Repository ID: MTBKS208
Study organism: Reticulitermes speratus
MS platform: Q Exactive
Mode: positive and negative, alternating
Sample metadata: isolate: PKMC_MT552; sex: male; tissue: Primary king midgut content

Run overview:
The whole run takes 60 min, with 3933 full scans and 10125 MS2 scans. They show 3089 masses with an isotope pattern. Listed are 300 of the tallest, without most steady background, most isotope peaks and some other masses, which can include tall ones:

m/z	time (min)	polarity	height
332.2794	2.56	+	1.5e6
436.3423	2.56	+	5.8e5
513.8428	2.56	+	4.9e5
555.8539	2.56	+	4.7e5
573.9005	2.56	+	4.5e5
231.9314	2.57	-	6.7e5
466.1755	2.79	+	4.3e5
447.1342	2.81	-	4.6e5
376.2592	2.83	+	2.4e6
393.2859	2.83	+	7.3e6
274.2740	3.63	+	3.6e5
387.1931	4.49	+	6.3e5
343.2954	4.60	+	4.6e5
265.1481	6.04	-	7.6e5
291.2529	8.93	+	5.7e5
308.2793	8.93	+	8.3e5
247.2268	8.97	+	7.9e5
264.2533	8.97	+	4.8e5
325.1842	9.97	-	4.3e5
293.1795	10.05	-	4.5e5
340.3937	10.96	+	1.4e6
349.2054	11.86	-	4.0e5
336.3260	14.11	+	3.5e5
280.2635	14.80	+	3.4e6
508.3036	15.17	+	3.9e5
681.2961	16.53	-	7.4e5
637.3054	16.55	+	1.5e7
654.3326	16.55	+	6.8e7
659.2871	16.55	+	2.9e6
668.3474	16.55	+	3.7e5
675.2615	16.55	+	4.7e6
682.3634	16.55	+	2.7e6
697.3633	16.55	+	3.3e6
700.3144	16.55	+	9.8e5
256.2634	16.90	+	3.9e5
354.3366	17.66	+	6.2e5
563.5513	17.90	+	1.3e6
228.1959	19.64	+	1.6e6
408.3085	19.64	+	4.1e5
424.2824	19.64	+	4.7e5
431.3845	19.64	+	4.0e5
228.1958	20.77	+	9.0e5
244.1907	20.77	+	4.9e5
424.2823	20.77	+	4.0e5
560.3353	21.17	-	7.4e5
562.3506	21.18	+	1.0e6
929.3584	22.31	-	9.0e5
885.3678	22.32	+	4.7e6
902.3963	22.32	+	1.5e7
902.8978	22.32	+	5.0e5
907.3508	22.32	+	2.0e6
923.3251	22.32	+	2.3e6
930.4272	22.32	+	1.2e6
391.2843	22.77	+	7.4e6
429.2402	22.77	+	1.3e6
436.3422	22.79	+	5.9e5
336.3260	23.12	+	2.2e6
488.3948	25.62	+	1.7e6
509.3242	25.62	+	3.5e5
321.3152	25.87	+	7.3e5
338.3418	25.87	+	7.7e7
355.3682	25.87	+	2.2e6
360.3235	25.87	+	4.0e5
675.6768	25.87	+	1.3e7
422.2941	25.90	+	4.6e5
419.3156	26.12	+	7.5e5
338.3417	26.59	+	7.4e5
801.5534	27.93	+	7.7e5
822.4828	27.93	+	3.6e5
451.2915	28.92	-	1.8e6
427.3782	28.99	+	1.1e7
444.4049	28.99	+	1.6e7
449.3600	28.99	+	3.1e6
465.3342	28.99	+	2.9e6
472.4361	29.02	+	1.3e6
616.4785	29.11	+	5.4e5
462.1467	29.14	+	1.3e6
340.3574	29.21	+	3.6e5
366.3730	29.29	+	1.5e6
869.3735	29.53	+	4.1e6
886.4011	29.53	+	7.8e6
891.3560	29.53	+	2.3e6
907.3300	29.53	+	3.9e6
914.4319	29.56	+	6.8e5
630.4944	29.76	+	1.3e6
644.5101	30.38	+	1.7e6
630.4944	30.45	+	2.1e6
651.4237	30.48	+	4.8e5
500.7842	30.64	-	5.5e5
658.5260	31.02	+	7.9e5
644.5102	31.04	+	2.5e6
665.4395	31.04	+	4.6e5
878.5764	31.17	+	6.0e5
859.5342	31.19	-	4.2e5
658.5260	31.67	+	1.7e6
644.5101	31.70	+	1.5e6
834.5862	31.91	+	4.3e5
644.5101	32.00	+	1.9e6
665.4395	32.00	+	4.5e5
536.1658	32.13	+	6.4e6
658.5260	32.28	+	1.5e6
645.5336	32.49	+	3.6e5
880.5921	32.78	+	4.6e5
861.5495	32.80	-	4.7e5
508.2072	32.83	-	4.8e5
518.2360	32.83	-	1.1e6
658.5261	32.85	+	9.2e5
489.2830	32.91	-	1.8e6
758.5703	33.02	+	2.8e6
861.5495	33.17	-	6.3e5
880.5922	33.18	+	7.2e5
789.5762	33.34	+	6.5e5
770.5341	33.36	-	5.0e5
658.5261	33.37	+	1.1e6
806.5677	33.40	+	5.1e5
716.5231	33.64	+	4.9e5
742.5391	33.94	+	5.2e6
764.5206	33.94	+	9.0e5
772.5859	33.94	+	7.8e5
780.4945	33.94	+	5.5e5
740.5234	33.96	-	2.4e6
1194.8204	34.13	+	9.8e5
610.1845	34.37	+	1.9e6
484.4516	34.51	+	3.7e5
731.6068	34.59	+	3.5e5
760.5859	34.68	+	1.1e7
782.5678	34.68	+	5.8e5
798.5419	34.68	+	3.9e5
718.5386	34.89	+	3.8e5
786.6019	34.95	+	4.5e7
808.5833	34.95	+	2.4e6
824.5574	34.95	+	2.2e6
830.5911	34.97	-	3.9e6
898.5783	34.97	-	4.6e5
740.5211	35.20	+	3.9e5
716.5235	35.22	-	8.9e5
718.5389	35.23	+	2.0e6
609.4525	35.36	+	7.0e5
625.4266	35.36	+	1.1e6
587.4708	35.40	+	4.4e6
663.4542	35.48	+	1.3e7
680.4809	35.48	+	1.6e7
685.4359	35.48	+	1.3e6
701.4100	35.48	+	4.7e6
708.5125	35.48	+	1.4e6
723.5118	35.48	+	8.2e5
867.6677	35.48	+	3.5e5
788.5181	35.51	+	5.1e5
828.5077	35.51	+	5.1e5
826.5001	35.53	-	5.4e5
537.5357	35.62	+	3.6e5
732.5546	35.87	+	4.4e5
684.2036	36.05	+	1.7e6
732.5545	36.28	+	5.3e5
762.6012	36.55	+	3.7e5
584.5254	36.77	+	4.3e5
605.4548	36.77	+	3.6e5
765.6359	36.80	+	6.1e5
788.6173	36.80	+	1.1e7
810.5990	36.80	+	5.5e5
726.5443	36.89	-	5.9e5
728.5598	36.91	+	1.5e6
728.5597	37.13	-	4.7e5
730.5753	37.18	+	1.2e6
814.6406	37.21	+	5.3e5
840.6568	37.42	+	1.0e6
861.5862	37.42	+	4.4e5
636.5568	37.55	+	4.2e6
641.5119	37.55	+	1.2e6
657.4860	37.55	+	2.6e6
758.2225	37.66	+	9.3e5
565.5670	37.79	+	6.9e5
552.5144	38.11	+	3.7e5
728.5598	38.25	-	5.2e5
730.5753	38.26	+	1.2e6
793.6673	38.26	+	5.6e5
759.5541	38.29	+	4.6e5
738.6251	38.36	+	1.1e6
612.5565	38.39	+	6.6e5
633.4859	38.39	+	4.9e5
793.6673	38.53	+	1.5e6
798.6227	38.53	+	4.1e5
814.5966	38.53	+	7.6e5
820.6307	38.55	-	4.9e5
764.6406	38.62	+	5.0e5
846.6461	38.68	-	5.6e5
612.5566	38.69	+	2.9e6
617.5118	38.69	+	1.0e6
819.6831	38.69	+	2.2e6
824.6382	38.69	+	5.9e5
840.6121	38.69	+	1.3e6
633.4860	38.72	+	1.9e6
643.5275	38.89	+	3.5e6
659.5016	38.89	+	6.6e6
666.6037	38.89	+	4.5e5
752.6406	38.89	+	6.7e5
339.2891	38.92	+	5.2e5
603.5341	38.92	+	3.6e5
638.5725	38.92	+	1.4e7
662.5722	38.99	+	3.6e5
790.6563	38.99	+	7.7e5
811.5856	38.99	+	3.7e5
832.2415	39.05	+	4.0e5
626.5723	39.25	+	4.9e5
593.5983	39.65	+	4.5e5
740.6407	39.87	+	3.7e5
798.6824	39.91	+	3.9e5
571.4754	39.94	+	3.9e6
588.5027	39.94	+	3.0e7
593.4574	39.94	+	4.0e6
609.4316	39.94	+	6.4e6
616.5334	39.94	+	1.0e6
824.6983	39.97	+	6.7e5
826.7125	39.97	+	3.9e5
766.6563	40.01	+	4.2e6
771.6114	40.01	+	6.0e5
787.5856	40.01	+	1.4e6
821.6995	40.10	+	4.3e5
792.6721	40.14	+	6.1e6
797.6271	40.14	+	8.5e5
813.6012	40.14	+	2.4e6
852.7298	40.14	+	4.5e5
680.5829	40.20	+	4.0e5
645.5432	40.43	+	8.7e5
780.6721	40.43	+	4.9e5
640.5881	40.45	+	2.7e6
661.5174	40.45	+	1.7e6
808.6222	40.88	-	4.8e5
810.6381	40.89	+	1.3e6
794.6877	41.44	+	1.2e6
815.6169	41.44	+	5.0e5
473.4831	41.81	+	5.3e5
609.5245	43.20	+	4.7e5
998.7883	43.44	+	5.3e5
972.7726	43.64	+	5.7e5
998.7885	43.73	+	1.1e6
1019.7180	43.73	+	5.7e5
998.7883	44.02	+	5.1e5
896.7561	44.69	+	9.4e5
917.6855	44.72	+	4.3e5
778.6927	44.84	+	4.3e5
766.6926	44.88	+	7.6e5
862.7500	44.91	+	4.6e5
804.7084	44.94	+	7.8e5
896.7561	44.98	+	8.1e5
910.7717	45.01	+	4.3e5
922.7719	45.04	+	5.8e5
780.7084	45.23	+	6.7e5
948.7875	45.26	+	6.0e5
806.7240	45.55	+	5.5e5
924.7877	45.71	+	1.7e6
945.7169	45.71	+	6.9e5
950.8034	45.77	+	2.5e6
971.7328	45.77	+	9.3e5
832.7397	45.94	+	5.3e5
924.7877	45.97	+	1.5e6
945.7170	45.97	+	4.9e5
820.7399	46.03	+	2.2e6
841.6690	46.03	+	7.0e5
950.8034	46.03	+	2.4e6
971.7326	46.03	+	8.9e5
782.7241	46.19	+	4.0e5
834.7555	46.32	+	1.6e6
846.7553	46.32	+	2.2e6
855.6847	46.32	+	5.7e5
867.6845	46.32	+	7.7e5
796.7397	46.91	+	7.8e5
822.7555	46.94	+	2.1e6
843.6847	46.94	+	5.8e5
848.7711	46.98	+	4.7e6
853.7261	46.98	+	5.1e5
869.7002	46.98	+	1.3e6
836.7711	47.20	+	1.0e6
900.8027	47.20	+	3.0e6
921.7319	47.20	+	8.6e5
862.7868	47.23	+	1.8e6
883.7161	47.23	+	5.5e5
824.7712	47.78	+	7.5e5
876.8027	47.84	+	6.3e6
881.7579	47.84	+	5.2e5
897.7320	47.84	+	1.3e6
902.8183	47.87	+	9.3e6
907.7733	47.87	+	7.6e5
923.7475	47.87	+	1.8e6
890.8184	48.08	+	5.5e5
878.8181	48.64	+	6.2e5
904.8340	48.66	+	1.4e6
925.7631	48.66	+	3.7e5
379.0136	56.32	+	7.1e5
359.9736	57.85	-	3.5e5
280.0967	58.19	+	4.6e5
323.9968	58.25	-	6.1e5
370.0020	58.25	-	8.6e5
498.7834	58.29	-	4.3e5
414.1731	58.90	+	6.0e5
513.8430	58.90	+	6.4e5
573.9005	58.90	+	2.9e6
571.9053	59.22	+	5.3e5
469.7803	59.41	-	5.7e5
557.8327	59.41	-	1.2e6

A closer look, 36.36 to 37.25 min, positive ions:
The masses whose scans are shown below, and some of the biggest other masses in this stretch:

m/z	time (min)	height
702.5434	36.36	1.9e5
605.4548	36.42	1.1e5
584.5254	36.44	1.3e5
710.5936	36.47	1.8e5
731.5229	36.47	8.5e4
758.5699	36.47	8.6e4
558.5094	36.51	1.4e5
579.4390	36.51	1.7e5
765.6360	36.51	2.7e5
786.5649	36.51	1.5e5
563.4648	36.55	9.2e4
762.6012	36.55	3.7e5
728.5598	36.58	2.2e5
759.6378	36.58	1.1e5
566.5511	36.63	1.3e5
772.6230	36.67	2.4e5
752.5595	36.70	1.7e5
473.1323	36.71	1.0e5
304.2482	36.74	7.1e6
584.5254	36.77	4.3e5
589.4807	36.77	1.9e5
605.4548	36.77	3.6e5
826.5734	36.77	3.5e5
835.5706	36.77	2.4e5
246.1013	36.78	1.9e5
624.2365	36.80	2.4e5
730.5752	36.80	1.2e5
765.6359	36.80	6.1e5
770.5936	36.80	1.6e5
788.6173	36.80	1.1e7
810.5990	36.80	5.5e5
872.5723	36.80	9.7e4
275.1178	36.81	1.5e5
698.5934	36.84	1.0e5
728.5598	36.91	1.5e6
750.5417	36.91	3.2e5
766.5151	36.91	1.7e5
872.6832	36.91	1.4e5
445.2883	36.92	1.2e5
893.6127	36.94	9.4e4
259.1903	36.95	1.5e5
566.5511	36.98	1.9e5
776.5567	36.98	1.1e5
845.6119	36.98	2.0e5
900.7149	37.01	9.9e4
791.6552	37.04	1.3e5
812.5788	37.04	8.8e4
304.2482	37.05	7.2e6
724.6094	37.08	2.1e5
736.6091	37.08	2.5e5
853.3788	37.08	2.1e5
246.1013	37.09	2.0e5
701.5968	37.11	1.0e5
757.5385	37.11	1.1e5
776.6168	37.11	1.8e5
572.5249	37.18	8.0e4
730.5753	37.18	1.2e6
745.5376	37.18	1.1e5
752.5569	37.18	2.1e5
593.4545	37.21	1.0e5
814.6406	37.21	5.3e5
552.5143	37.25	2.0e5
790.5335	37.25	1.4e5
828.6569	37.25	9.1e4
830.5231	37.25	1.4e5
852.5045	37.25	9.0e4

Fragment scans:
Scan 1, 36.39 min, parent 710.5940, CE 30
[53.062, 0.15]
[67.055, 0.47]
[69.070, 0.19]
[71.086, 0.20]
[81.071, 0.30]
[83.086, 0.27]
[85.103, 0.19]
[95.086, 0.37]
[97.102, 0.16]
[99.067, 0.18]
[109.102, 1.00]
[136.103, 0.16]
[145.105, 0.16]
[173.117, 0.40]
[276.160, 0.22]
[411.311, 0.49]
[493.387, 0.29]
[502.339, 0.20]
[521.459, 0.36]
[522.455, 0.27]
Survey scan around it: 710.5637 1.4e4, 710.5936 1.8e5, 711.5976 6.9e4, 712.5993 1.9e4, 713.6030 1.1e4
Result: Fragment formulas: 411.311 C24H43O5+, 173.117 C9H17O3+, 109.102 C8H13+, 67.055 C5H7+. Ion formula C42H80NO7+; adduct and structure open. Confidence 0.98. Likely class: Glycerolipids.

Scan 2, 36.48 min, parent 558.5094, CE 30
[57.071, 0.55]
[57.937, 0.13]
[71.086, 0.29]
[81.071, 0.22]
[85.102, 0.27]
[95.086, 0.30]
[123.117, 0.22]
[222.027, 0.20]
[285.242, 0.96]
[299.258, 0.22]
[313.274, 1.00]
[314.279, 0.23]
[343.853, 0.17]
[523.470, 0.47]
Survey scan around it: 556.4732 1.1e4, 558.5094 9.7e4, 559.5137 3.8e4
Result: Assigned product ions: 313.274 C19H37O3+, 285.242 C17H33O3+. Ion C33H68NO5+, likely [M+NH4]+ of C33H64O5; structure open. Confidence 0.97.

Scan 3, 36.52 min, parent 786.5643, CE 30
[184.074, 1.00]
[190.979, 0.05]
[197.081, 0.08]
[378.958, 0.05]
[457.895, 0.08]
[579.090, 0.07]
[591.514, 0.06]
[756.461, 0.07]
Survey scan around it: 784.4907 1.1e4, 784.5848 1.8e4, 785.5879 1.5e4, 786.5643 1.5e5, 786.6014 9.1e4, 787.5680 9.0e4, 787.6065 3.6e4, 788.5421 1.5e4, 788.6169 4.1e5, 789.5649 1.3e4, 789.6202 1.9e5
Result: Fragment formulas: 197.081 C10H13O4+, 184.074 C5H15NO4P+. Ion C43H81NO9P+, likely [M+H]+ of C43H80NO9P; structure open. Confidence 0.80. Likely class: Glycerophospholipids.

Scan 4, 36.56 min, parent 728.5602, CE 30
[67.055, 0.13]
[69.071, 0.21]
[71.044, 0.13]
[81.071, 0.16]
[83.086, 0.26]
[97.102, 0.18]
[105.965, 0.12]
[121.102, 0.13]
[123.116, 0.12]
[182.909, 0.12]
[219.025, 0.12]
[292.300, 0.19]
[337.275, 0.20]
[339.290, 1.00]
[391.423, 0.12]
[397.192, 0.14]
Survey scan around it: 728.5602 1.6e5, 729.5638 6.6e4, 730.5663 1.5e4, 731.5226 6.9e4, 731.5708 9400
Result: Assigned ions: 339.290 C21H39O3+, 83.086 C6H11+, 69.071 C5H9+. Ion formula probably C41H79NO7P+. Confidence 0.66.

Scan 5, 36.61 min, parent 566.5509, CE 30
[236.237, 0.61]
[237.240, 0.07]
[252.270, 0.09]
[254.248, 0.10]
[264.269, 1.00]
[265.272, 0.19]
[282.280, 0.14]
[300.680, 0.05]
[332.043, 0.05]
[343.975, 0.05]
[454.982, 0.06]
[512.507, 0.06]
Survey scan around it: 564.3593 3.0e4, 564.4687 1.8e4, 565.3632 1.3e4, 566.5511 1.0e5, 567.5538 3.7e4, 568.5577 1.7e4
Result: Assigned ions: 282.280 C18H36NO+, 264.269 C18H34N+, 236.237 C16H30N+. Fragments are those of a ceramide. Mass fits Cer 36:1;O2, C36H71NO3, as [M+H]+.

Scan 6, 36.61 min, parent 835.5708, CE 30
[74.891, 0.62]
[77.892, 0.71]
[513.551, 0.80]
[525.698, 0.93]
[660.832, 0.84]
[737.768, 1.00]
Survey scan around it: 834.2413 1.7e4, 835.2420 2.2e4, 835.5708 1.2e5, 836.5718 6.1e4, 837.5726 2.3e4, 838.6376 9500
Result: Ion formula probably C46H84KO10+. This ion alone may not settle the call. Much of the strong signal is not assigned to this ion.

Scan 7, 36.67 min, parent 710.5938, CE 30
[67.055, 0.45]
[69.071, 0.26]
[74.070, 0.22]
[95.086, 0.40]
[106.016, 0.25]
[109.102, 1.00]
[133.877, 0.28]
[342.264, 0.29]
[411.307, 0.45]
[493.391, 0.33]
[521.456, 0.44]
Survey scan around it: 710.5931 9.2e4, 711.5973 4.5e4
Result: Formula: undetermined. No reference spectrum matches.

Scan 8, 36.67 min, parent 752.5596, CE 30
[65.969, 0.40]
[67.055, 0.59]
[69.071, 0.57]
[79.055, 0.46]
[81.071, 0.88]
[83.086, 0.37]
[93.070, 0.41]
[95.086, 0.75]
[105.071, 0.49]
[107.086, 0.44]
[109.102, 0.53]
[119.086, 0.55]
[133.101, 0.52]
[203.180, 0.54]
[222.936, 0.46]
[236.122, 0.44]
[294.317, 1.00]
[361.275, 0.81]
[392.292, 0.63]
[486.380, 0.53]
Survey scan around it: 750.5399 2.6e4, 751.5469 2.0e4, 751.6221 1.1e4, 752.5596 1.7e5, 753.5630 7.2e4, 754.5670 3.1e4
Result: Fragment formulas: 361.275 C23H37O3+, 294.317 C20H40N+, 95.086 C7H11+, 81.071 C6H9+, 69.071 C5H9+, 67.055 C5H7+. Ion formula C43H79NO7P+; adduct and structure open. Confidence 0.97.

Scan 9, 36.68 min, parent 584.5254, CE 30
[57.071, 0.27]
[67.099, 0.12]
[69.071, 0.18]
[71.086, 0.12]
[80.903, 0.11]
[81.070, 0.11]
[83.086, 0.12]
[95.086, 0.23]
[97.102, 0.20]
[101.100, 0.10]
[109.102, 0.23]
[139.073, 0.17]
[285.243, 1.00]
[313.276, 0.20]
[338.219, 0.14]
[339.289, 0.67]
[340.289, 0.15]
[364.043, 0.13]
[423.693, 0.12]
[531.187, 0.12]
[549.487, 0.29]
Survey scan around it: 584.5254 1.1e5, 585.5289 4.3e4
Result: Peaks explained: 285.243 C17H33O3+, 109.102 C8H13+, 57.071 C4H9+. [M+NH4]+ of DG 14:0_18:1, C35H66O5 (rule-based lipid annotation). Double-bond positions are not determined.

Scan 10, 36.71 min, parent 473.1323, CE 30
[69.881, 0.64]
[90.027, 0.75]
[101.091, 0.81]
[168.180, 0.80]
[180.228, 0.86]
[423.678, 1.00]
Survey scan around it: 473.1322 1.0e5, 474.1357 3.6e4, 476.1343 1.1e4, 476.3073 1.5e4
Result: Ion formula C21H26KN2O8+; adduct and structure open. This ion alone may not settle the call. Much of the strong signal is not assigned to this ion.

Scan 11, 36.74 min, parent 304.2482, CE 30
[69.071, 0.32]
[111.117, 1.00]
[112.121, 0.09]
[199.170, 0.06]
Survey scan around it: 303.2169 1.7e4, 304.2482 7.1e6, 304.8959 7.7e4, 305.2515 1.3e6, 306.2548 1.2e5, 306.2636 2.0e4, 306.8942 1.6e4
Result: Assigned product ions: 199.170 C12H23O2+, 111.117 C8H15+, 69.071 C5H9+. Likely 2,2,4-Trimethyl-1,3-pentadienol diisobutyrate, CC(C)C(=O)OCC(C)(C)C(OC(=O)C(C)C)C(C)C (C16H30O4, [M+NH4]+). Confidence 0.87.
Chance of each structure for C16H30O4 [M+NH4]+:
  2,2,4-Trimethyl-1,3-pentadienol diisobutyrate, CC(C)C(=O)OCC(C)(C)C(OC(=O)C(C)C)C(C)C, p=0.87
  (3-butanoyloxy-2,2,4-trimethylpentyl) butanoate, CCCC(=O)OCC(C)(C)C(OC(=O)CCC)C(C)C, p=0.04
  other, p=0.09

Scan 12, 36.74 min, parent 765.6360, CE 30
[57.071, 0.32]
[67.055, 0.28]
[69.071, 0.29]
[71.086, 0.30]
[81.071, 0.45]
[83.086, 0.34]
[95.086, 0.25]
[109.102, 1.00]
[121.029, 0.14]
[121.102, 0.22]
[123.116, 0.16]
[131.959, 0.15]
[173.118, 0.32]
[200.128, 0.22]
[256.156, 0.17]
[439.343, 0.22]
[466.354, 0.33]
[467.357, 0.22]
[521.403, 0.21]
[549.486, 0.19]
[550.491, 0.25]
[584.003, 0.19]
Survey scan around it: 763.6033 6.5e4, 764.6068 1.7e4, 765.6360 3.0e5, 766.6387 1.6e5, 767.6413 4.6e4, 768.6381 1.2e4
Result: Formula: undetermined. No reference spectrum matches.

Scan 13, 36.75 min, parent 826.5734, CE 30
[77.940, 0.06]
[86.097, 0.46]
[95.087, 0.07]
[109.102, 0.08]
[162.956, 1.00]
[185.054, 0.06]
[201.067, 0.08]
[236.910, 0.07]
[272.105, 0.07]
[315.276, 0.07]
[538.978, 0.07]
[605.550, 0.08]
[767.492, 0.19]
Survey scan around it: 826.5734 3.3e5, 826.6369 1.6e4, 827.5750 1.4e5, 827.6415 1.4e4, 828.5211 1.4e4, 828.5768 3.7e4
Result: Lipid PC 36:1 (C44H86NO8P, [M+K]+); chains and positions are not fixed. This ion alone may not settle the call. Confidence 0.90.

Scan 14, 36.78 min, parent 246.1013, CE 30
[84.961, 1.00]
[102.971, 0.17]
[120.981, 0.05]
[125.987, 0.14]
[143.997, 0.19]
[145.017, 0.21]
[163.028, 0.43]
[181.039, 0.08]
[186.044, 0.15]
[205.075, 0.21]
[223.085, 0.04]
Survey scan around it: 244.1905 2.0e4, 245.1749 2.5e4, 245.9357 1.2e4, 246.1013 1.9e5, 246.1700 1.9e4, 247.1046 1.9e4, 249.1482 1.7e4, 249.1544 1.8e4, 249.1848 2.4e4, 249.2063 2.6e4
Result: Reads as calcium adduct ion (CaC9H20NO4+). Confidence 0.85.

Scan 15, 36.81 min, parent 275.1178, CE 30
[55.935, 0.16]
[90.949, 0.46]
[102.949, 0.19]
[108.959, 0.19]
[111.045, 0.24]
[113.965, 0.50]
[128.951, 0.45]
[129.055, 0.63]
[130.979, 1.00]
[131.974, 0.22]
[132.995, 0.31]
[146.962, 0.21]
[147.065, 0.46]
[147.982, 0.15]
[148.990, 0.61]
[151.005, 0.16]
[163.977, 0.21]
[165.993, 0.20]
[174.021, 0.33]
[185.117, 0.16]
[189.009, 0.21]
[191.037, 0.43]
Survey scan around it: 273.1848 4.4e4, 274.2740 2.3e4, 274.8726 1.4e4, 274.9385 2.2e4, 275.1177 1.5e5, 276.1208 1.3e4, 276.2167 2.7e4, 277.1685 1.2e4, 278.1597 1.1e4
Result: Reads as iron adduct ion (FeC11H25NO3+). Confidence 0.91.

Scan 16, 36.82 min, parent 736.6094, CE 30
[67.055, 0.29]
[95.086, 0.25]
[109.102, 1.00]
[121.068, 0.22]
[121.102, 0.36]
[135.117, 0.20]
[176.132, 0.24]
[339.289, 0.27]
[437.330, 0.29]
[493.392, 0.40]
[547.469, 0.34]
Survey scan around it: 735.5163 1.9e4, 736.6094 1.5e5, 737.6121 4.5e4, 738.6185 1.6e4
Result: Formula: undetermined. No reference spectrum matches.

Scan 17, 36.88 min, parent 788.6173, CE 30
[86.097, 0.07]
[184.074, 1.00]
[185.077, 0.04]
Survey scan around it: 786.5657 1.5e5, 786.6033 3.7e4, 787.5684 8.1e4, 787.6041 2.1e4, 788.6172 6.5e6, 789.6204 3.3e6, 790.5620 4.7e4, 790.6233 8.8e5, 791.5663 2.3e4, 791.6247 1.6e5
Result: Elutes with scan 13, and together they fit one molecule, C44H86NO8P, as [M+K]+ there and [M+H]+ here. Fragment formulas: 184.074 C5H15NO4P+, 86.097 C5H12N+. Lipid: PC 36:1 (C44H86NO8P, [M+H]+).

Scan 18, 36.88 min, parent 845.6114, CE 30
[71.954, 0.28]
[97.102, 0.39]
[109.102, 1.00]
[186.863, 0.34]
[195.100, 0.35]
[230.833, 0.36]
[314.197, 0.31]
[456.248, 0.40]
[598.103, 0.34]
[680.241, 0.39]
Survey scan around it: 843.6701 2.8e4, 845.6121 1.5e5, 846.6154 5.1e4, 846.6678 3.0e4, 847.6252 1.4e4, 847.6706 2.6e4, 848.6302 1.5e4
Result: Ion formula probably C48H86NaO10+. This ion alone may not settle the call.

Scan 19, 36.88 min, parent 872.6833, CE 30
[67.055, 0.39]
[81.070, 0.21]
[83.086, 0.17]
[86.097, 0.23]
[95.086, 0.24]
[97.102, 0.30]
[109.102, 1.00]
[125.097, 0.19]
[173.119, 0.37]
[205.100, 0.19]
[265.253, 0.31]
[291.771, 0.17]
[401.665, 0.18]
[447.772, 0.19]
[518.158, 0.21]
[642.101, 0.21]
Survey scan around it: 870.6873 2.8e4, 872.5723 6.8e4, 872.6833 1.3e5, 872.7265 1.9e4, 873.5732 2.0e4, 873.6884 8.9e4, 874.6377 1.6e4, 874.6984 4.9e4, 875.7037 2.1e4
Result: Formula: undetermined. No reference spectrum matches.

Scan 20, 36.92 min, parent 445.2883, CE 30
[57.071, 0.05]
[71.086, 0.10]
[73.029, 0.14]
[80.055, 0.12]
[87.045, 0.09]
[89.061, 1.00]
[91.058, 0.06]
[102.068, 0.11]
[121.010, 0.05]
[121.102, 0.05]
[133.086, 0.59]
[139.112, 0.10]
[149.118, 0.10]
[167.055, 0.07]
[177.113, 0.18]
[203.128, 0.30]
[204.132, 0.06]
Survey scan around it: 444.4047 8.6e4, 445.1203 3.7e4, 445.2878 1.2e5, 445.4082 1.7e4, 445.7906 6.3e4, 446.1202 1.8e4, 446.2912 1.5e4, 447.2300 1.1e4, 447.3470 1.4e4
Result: Formula: undetermined. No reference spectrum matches.

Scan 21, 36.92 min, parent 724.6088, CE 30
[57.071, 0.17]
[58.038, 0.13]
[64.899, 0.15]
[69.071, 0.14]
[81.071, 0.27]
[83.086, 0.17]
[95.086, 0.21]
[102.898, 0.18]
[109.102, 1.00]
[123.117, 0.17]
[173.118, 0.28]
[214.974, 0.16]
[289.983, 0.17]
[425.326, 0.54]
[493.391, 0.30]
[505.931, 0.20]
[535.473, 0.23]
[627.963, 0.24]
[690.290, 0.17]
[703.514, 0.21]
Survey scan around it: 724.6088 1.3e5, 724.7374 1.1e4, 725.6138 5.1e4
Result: Assigned product ions: 493.391 C30H53O5+, 173.118 C9H17O3+, 109.102 C8H13+. Ion formula probably C43H82NO7+. Confidence 0.55.

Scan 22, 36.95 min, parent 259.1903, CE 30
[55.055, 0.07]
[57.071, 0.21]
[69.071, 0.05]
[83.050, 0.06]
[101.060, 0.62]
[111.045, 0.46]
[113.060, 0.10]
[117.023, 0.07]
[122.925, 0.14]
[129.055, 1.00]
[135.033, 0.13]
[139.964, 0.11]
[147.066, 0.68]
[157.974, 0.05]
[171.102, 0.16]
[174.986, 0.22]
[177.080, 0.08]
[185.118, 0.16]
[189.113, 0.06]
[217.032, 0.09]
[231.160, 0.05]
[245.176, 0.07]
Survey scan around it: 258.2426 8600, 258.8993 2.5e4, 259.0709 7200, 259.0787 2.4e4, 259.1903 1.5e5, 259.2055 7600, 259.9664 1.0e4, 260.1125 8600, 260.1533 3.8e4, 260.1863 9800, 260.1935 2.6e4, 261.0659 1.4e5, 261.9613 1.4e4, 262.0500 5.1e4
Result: Assigned product ions: 171.102 C9H15O3+, 147.066 C6H11O4+, 129.055 C6H9O3+, 111.045 C6H7O2+, 101.060 C5H9O2+, 57.071 C4H9+. [M+H]+ of C14H26O4; best candidate, uncertain: dibutyladipate, CCCCOC(=O)CCCCC(=O)OCCCC. Confidence 0.54. Likely class: Fatty Acyls.
Chance of each structure for C14H26O4 [M+H]+:
  dibutyladipate, CCCCOC(=O)CCCCC(=O)OCCCC, p=0.54
  Diisobutyl adipate, CC(C)COC(=O)CCCCC(=O)OCC(C)C, p=0.19
  other, p=0.27

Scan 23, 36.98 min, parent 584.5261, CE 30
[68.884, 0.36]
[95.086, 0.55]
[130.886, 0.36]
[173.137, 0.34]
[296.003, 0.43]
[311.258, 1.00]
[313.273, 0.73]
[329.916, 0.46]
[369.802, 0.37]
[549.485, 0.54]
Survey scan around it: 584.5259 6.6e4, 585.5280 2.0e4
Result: Ion formula probably C35H70NO5+.

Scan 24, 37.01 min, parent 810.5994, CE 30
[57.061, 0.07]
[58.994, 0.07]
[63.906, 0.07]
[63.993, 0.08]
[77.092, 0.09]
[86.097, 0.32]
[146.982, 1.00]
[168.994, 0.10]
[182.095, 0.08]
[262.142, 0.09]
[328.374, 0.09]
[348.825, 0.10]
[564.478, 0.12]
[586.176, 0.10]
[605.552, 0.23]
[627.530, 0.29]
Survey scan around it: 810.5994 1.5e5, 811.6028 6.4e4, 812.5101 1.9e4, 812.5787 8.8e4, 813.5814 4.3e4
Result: This mass peaks at the same time as that of scan 13, and together they fit one molecule, C44H86NO8P, as [M+K]+ there and [M+Na]+ here. Without that clue: Fragments: 605.552 C39H73O4+, 564.478 C31H67NO5P+, 182.095 C6H17NO3P+, 86.097 C5H12N+. Ion formula probably C46H85NO8P+. Much of the strong signal is not assigned to this ion.

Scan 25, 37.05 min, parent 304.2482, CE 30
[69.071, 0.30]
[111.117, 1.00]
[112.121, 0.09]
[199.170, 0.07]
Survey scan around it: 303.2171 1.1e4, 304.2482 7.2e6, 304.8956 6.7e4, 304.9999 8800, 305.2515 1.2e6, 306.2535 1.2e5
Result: Fragment formulas: 199.170 C12H23O2+, 111.117 C8H15+, 69.071 C5H9+. Likely 2,2,4-Trimethyl-1,3-pentadienol diisobutyrate, CC(C)C(=O)OCC(C)(C)C(OC(=O)C(C)C)C(C)C (C16H30O4, [M+NH4]+). Confidence 0.87.
Chance of each structure for C16H30O4 [M+NH4]+:
  2,2,4-Trimethyl-1,3-pentadienol diisobutyrate, CC(C)C(=O)OCC(C)(C)C(OC(=O)C(C)C)C(C)C, p=0.87
  (3-butanoyloxy-2,2,4-trimethylpentyl) butanoate, CCCC(=O)OCC(C)(C)C(OC(=O)CCC)C(C)C, p=0.04
  other, p=0.09

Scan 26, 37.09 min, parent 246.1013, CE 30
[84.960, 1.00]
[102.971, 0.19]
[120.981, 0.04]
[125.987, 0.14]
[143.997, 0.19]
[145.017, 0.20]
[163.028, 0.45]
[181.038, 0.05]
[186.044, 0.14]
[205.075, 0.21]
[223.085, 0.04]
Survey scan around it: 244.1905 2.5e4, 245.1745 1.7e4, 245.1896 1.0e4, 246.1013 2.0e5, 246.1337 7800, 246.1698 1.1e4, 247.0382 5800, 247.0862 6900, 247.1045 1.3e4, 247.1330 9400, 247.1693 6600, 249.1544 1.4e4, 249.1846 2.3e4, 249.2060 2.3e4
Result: Reads as calcium adduct ion (CaC9H20NO4+). Confidence 0.85.

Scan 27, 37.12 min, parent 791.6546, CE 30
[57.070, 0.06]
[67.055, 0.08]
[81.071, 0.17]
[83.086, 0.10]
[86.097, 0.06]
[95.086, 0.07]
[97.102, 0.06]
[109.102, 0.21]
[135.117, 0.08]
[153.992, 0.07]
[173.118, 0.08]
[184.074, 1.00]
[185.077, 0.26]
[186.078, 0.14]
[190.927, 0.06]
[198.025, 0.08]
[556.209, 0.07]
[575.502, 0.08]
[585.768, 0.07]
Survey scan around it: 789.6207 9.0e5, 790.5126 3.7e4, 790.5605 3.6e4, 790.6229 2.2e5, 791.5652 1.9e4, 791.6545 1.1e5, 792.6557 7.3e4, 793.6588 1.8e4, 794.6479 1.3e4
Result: Formula: undetermined. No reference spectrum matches.

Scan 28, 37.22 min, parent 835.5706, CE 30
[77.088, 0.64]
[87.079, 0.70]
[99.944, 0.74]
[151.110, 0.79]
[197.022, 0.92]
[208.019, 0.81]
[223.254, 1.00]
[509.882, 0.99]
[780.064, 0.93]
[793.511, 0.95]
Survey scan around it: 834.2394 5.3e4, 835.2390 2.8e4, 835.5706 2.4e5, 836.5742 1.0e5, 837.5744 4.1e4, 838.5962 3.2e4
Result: Ion formula probably C46H84KO10+. This ion alone may not settle the call. Much of the strong signal is not assigned to this ion.

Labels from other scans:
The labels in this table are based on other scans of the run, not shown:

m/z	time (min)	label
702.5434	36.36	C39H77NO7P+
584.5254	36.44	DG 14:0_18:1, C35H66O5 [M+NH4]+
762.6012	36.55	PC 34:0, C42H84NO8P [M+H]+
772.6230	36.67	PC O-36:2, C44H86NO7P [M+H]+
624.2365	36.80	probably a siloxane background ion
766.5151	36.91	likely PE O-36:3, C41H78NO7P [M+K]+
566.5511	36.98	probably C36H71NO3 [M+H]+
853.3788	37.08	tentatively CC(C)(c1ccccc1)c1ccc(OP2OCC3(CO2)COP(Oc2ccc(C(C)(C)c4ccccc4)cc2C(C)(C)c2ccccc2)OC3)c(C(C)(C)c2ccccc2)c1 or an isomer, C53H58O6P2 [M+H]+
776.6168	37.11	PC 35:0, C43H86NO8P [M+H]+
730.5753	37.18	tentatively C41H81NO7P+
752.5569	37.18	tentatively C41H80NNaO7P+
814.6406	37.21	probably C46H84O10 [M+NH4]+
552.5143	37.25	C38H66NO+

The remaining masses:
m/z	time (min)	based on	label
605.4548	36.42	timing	probably [M+K]+ of the molecule that gives 584.5254 (DG 14:0_18:1)
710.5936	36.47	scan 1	C42H80NO7+
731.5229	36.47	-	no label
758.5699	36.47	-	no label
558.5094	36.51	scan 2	probably C33H64O5 [M+NH4]+
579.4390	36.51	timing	probably [M+K]+ of the molecule that gives 558.5094 (C33H64O5)
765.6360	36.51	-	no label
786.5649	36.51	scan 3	probably C43H80NO9P [M+H]+
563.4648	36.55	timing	probably [M+Na]+ of the molecule that gives 558.5094 (C33H64O5)
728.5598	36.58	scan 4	tentatively C41H79NO7P+
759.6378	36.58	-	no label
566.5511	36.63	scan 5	Cer 36:1;O2, C36H71NO3 [M+H]+
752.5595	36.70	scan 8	C43H79NO7P+
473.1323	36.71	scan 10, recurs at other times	probably C21H26KN2O8+ (the spectrum may be mixed) (perhaps background, or a peak's tail)
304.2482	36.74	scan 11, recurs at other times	likely 2,2,4-Trimethyl-1,3-pentadienol diisobutyrate, C16H30O4 [M+NH4]+, usually a lab contaminant (perhaps background, or a peak's tail)
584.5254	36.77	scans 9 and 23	DG 14:0_18:1, C35H66O5 [M+NH4]+
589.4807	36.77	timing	probably [M+Na]+ of the molecule that gives 584.5254 (DG 14:0_18:1)
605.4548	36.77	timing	probably [M+K]+ of the molecule that gives 584.5254 (DG 14:0_18:1)
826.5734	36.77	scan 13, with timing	probably [M+K]+ of the molecule that gives 788.6173 (PC 36:1)
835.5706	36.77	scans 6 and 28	tentatively C46H84KO10+ (the spectrum may be mixed)
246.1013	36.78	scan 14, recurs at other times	probably a calcium adduct ion (perhaps background, or a peak's tail)
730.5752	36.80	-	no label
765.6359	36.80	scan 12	no label
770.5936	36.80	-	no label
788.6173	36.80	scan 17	PC 36:1, C44H86NO8P [M+H]+
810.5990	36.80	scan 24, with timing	tentatively C46H85NO8P+ (the spectrum may be mixed), though it may just be [M+Na]+ of the molecule that gives 788.6173 (PC 36:1)
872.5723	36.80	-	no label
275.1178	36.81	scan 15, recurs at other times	probably an iron adduct ion (perhaps background, or a peak's tail)
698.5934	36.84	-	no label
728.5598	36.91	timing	probably [M+H]+ of the molecule that gives 766.5151 (likely PE O-36:3)
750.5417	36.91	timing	probably [M+Na]+ of the molecule that gives 766.5151 (likely PE O-36:3)
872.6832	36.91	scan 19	no label
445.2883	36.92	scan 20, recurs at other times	no label (perhaps background, or a peak's tail)
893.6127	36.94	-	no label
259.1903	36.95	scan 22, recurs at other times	tentatively dibutyladipate, C14H26O4 [M+H]+, usually a lab contaminant (perhaps background, or a peak's tail)
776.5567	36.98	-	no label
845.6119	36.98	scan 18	tentatively C48H86NaO10+
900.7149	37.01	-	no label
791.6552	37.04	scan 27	no label
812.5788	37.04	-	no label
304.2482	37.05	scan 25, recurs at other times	likely 2,2,4-Trimethyl-1,3-pentadienol diisobutyrate, C16H30O4 [M+NH4]+, usually a lab contaminant (perhaps background, or a peak's tail)
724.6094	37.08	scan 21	tentatively C43H82NO7+
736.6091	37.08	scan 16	no label
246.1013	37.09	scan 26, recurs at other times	probably a calcium adduct ion (perhaps background, or a peak's tail)
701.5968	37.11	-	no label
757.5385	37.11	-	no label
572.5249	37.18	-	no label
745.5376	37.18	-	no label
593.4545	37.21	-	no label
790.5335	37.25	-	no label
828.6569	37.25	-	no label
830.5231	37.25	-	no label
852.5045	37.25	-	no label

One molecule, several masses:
- At 36.44 min, 2 masses probably come from one molecule, DG 14:0_18:1 (C35H66O5): 584.5254 [M+NH4]+ and 605.4548 [M+K]+.
- At 36.51 min, 3 masses probably come from one molecule, C33H64O5: 558.5094 [M+NH4]+, 563.4648 [M+Na]+ and 579.4390 [M+K]+.
- At 36.77 min, 3 masses probably come from one molecule, DG 14:0_18:1 (C35H66O5): 584.5254 [M+NH4]+, 589.4807 [M+Na]+ and 605.4548 [M+K]+.
- At 36.80 min, 2 masses probably come from one molecule, PC 36:1 (C44H86NO8P): 788.6173 [M+H]+ and 826.5734 [M+K]+.
- At 36.91 min, 3 masses probably come from one molecule, likely PE O-36:3 (C41H78NO7P): 766.5151 [M+K]+, 728.5598 [M+H]+ and 750.5417 [M+Na]+.